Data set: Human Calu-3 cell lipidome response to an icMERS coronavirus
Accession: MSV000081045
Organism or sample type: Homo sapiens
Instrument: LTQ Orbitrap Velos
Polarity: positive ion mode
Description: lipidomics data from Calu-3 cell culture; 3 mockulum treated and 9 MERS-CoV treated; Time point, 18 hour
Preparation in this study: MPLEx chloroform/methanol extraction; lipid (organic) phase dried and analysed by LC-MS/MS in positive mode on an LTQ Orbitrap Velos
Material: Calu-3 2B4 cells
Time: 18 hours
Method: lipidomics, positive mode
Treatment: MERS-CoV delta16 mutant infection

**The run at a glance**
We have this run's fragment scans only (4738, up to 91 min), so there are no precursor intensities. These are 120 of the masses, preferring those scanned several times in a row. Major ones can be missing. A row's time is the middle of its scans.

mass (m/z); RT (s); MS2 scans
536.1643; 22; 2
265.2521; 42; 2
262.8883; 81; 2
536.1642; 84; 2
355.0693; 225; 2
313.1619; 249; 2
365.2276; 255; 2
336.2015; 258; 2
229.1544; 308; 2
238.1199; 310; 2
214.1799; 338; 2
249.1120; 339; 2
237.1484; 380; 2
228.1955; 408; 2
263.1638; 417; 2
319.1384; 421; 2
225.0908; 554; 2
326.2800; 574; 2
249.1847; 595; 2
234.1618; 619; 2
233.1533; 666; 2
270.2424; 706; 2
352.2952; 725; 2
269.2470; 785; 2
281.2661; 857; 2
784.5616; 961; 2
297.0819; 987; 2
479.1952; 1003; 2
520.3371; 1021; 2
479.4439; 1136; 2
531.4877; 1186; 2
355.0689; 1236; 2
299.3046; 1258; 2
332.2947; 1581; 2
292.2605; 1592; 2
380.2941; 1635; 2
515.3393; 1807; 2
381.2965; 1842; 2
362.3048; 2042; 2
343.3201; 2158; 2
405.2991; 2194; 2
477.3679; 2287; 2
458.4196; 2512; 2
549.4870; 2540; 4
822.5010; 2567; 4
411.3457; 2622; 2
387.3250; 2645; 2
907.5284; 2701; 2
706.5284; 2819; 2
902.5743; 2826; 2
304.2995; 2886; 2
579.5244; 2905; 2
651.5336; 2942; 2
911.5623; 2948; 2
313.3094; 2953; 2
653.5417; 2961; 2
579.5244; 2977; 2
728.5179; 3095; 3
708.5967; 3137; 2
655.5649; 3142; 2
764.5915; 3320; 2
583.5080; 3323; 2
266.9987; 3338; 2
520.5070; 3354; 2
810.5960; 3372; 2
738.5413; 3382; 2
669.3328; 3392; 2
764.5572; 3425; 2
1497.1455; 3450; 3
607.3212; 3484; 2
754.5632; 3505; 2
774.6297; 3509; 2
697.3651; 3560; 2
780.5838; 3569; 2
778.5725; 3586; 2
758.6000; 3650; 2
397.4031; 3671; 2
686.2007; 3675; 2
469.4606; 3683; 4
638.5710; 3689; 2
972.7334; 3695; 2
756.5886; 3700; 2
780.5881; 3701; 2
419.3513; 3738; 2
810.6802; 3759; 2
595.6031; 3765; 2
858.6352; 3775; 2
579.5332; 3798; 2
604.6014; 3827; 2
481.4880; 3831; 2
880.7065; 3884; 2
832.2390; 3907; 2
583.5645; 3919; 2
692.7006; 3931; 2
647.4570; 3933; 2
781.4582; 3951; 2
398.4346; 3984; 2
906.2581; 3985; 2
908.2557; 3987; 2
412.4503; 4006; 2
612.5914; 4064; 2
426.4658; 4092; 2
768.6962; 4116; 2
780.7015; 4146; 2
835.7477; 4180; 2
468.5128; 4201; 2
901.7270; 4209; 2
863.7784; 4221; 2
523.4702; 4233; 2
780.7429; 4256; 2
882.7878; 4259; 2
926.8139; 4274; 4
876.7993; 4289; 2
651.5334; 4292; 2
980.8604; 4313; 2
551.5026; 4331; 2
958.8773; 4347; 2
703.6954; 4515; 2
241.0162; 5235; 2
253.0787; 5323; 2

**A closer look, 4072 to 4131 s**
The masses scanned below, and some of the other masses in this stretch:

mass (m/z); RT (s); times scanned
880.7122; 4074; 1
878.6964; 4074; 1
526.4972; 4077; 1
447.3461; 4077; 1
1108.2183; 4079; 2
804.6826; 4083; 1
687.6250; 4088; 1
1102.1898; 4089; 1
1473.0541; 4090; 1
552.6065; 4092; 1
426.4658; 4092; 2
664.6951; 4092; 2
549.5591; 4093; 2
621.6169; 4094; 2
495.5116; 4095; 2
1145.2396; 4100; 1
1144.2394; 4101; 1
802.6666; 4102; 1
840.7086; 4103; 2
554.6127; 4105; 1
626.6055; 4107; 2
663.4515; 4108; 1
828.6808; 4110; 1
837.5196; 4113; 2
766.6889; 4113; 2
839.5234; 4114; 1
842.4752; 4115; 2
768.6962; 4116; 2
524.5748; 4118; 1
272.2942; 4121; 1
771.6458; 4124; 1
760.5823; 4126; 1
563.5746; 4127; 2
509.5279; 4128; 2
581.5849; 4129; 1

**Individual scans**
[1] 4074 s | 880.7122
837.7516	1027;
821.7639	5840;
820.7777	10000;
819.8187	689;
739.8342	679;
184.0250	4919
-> Ion formula probably C50H100NNaO7P+. This ion alone may not settle the call. Much of the strong signal is not assigned to this ion.

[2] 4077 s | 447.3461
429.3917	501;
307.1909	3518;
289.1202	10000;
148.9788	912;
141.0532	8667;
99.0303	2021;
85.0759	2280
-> Ion formula probably C28H47O4+. A better scan would help confirm this. Much of the strong signal is not assigned to this ion.

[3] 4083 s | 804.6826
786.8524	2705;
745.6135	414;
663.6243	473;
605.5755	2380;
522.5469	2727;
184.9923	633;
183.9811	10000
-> Ion formula probably C48H95KNO5+. This ion alone may not settle the call.

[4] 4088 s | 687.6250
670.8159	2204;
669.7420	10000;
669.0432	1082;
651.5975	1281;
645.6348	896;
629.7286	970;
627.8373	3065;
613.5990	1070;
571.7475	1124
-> Reads as inorganic or metal-containing ion.

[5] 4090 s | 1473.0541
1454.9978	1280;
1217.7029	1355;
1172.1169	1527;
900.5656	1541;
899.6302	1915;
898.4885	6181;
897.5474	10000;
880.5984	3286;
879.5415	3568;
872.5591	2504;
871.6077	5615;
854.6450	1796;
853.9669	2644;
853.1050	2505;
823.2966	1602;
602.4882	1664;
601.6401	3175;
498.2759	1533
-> Ion formula probably C81H152NO17P2+. A better scan would help confirm this. Much of the strong signal is not assigned to this ion.

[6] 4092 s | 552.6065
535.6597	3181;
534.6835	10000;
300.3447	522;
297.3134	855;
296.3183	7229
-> Ion formula probably C37H78NO+.

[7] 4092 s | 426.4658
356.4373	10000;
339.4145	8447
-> Ion formula C28H60NO+; adduct and structure open. A better scan would help confirm this.

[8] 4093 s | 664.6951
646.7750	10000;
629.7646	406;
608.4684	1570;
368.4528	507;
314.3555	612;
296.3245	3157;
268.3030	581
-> Ion formula C44H90NO2+; adduct and structure open. A better scan would help confirm this. Much of the strong signal is not assigned to this ion.

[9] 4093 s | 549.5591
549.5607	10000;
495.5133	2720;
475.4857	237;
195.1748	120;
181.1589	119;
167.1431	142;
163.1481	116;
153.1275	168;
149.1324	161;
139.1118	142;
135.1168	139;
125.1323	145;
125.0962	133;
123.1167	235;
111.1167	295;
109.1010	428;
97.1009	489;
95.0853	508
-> Ion formula probably C37H73O2+.
Annotated peaks:
549.5607 = C37H73O2+ (precursor)
495.5133 = C33H67O2+
475.4857 = C33H63O+
195.1748 = C13H23O+
181.1589 = C12H21O+
167.1431 = C11H19O+
163.1481 = C12H19+
153.1275 = C10H17O+
149.1324 = C11H17+
139.1118 = C9H15O+
135.1168 = C10H15+
125.1323 = C9H17+
125.0962 = C8H13O+
123.1167 = C9H15+
111.1167 = C8H15+
109.1010 = C8H13+
97.1009 = C7H13+
95.0853 = C7H11+

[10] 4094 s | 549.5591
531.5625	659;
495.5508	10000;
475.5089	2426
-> Ion formula probably C37H73O2+.
Annotated peaks:
495.5508 = C34H71O+

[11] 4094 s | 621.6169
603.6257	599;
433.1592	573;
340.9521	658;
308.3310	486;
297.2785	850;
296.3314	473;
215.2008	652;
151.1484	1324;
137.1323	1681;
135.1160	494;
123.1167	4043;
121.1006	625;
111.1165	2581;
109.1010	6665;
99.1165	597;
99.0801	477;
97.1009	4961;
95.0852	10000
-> Ion formula probably C41H81O3+.
Annotated peaks:
297.2785 = C19H37O2+
215.2008 = C13H27O2+
151.1484 = C11H19+
137.1323 = C10H17+
135.1160 = C10H15+
123.1167 = C9H15+
121.1006 = C9H13+
111.1165 = C8H15+
109.1010 = C8H13+
99.1165 = C7H15+
99.0801 = C6H11O+
97.1009 = C7H13+
95.0852 = C7H11+

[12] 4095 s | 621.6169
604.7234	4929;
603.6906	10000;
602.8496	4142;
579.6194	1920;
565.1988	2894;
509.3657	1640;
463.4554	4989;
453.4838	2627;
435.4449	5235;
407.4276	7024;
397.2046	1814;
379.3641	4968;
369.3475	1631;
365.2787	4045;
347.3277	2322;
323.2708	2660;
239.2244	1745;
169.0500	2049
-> No confident match or formula.

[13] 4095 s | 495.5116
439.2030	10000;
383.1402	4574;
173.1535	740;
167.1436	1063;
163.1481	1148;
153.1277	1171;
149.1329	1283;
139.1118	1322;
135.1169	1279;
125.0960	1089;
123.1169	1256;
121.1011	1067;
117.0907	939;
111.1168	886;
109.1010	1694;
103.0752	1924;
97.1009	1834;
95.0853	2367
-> Ion formula probably C33H67O2+.
Annotated peaks:
173.1535 = C10H21O2+
167.1436 = C11H19O+
163.1481 = C12H19+
153.1277 = C10H17O+
149.1329 = C11H17+
139.1118 = C9H15O+
135.1169 = C10H15+
125.0960 = C8H13O+
123.1169 = C9H15+
121.1011 = C9H13+
117.0907 = C6H13O2+
111.1168 = C8H15+
109.1010 = C8H13+
103.0752 = C5H11O2+
97.1009 = C7H13+
95.0853 = C7H11+

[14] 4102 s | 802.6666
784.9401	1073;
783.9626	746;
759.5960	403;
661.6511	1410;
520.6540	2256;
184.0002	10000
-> A weak lead: PE O-41:1, C46H92NO7P, [M+H]+.
Annotated peaks:
661.6511 = C44H85O3+
184.0002 = C3H7NO6P+

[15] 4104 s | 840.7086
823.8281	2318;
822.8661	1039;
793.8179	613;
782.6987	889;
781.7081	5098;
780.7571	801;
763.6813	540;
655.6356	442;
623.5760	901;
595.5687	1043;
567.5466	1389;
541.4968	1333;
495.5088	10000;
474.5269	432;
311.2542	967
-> Ion formula probably C53H94NO6+. A better scan would help confirm this.

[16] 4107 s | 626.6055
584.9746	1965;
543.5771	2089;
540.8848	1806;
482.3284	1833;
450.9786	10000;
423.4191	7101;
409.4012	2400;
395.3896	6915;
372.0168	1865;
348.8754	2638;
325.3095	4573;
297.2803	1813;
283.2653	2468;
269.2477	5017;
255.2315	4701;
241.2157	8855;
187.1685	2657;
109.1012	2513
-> Low-mass fragments fit 109.1012 C8H13+.

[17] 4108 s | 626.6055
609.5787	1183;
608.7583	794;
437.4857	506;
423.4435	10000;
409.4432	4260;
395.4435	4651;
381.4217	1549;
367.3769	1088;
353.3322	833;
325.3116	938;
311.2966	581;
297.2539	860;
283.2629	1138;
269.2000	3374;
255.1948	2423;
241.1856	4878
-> Ion formula probably C39H80NO4+. A better scan would help confirm this.

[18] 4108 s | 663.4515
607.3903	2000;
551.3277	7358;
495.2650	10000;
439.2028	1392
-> [M+H]+ of C42H63O4P; probably Tris(2,4-di-tert-butylphenyl)phosphate, CC(C)(C)c1ccc(OP(=O)(Oc2ccc(C(C)(C)C)cc2C(C)(C)C)Oc2ccc(C(C)(C)C)cc2C(C)(C)C)c(C(C)(C)C)c1 or a near isomer. Class: Organic phosphoric acids and derivatives.
Ranked candidates for C42H63O4P [M+H]+:
Tris(2,4-di-tert-butylphenyl)phosphate, CC(C)(C)c1ccc(OP(=O)(Oc2ccc(C(C)(C)C)cc2C(C)(C)C)Oc2ccc(C(C)(C)C)cc2C(C)(C)C)c(C(C)(C)C)c1 0.40
tris(3,5-ditert-butylphenyl) phosphate, CC(C)(C)c1cc(OP(=O)(Oc2cc(C(C)(C)C)cc(C(C)(C)C)c2)Oc2cc(C(C)(C)C)cc(C(C)(C)C)c2)cc(C(C)(C)C)c1 0.04
not listed 0.56
Annotated peaks:
607.3903 = C38H56O4P+
551.3277 = C34H48O4P+
495.2650 = C30H40O4P+
439.2028 = C26H32O4P+

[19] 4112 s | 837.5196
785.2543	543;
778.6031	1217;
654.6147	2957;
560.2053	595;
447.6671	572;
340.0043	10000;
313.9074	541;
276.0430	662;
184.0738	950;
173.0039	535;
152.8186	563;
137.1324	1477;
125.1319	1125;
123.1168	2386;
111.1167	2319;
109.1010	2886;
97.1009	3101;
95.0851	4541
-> Low-mass fragments fit 137.1324 C10H17+, 125.1319 C9H17+, 123.1168 C9H15+, 111.1167 C8H15+, 109.1010 C8H13+, 97.1009 C7H13+, 95.0851 C7H11+.

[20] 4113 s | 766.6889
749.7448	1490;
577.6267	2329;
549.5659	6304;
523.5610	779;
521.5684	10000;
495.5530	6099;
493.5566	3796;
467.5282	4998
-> Ion formula C47H92NO6+; adduct and structure open. A better scan would help confirm this.

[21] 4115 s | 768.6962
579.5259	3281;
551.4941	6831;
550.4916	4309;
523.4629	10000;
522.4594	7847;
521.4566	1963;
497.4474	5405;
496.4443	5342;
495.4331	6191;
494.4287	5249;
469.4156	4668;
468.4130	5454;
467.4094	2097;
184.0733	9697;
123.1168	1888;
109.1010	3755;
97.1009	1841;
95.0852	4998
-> Low-mass fragments fit 123.1168 C9H15+, 109.1010 C8H13+, 97.1009 C7H13+, 95.0852 C7H11+.

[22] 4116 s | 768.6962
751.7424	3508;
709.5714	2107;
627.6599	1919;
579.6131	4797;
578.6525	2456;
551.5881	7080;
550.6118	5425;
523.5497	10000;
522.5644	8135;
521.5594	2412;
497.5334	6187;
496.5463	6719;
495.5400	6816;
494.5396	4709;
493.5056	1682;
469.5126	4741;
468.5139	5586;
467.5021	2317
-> Ion formula probably C47H92NO6+. The selected precursor is its M+2 isotope peak.

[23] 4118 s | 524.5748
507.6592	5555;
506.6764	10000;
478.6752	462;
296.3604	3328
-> Ion formula probably C35H74NO+. A better scan would help confirm this.

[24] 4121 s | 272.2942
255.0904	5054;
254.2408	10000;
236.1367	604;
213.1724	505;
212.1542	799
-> Ion formula probably C17H38NO+. A better scan would help confirm this. Much of the strong signal is not assigned to this ion.

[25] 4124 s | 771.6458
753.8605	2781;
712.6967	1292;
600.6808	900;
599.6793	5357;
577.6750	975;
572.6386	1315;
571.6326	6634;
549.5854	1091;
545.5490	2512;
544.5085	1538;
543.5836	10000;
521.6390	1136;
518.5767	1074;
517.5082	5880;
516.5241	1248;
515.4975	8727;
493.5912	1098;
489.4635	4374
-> Ion formula C47H88NaO6+; adduct and structure open. A better scan would help confirm this.

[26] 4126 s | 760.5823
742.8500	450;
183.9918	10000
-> Ion formula probably C42H83NO8P+. Class: Glycerophospholipids.
Annotated peaks:
183.9918 = C7H5O4P+•

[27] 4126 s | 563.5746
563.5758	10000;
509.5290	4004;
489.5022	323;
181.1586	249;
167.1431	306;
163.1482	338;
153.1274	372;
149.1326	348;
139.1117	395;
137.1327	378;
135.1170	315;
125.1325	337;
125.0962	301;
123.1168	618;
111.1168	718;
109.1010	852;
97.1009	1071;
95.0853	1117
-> Ion formula probably C38H75O2+. A better scan would help confirm this.
Annotated peaks:
563.5758 = C38H75O2+ (precursor)
509.5290 = C34H69O2+
489.5022 = C34H65O+
181.1586 = C12H21O+
167.1431 = C11H19O+
163.1482 = C12H19+
153.1274 = C10H17O+
149.1326 = C11H17+
139.1117 = C9H15O+
137.1327 = C10H17+
135.1170 = C10H15+
125.1325 = C9H17+
125.0962 = C8H13O+
123.1168 = C9H15+
111.1168 = C8H15+
109.1010 = C8H13+
97.1009 = C7H13+
95.0853 = C7H11+

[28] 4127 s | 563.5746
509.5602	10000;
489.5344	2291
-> Ion formula probably C38H75O2+. A better scan would help confirm this. Much of the strong signal is not assigned to this ion.

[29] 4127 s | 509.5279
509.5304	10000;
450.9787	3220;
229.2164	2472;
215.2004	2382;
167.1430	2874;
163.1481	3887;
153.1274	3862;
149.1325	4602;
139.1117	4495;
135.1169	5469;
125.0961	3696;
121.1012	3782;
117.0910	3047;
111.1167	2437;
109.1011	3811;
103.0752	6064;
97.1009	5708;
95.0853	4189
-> [M+H]+ of C34H68O2; a weak lead is Methyl Tritriacontanoate, CCCCCCCCCCCCCCCCCCCCCCCCCCCCCCCCC(=O)OC or something close to it. Class: Fatty Acyls.
Ranked candidates for C34H68O2 [M+H]+:
Methyl Tritriacontanoate, CCCCCCCCCCCCCCCCCCCCCCCCCCCCCCCCC(=O)OC 0.14
decyl tetracosanoate, CCCCCCCCCCCCCCCCCCCCCCCC(=O)OCCCCCCCCCC 0.08
octyl hexacosanoate, CCCCCCCCCCCCCCCCCCCCCCCCCC(=O)OCCCCCCCC 0.06
not listed 0.72
Annotated peaks:
509.5304 = C34H69O2+ (precursor)
229.2164 = C14H29O2+
215.2004 = C13H27O2+
167.1430 = C11H19O+
163.1481 = C12H19+
153.1274 = C10H17O+
149.1325 = C11H17+
139.1117 = C9H15O+
135.1169 = C10H15+
125.0961 = C8H13O+
121.1012 = C9H13+
117.0910 = C6H13O2+
111.1167 = C8H15+
109.1011 = C8H13+
103.0752 = C5H11O2+
97.1009 = C7H13+
95.0853 = C7H11+

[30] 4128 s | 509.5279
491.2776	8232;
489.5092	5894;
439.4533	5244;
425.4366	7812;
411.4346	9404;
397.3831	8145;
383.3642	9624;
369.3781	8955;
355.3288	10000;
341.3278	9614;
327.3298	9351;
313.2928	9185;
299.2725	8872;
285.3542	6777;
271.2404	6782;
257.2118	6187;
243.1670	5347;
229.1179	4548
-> Ion formula probably C34H69O2+. Much of the strong signal is not assigned to this ion.

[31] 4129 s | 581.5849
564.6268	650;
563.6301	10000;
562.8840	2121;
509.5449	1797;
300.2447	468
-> Reads as inorganic or metal-containing ion.

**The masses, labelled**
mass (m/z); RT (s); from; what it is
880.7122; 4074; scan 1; tentatively C50H100NNaO7P+ (the spectrum may be mixed)
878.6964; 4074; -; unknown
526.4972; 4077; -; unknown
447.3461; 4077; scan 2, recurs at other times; tentatively C28H47O4+ (the spectrum may be mixed) (perhaps background, or a peak's tail)
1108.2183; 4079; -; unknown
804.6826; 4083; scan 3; tentatively C48H95KNO5+
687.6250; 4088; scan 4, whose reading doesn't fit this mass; unknown
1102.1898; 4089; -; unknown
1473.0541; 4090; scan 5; tentatively C81H152NO17P2+ (the spectrum may be mixed)
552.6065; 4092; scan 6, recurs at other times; tentatively C37H78NO+ (perhaps background, or a peak's tail)
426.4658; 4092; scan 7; probably C28H60NO+
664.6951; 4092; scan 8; probably C44H90NO2+ (the spectrum may be mixed)
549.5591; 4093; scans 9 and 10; tentatively C37H73O2+
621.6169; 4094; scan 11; tentatively C41H81O3+
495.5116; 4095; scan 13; tentatively C33H67O2+
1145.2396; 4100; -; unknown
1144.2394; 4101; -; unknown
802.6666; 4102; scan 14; tentatively PE O-41:1, C46H92NO7P [M+H]+
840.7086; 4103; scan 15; tentatively C53H94NO6+
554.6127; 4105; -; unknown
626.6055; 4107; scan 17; tentatively C39H80NO4+
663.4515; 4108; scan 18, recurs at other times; likely Tris(2,4-di-tert-butylphenyl)phosphate or an isomer, C42H63O4P [M+H]+, usually a lab contaminant (perhaps background, or a peak's tail)
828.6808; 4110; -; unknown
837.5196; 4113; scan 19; unknown
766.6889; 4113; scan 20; probably C47H92NO6+
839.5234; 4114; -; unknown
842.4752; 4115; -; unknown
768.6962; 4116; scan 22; perhaps an isotope peak of C47H92NO6+
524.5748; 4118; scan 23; tentatively C35H74NO+
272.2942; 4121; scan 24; tentatively C17H38NO+ (the spectrum may be mixed)
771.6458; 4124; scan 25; probably C47H88NaO6+
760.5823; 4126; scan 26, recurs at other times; tentatively C42H83NO8P+ (perhaps background, or a peak's tail)
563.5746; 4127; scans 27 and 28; tentatively C38H75O2+
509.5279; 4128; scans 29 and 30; tentatively Methyl Tritriacontanoate or an isomer, C34H68O2 [M+H]+
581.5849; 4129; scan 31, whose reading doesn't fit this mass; unknown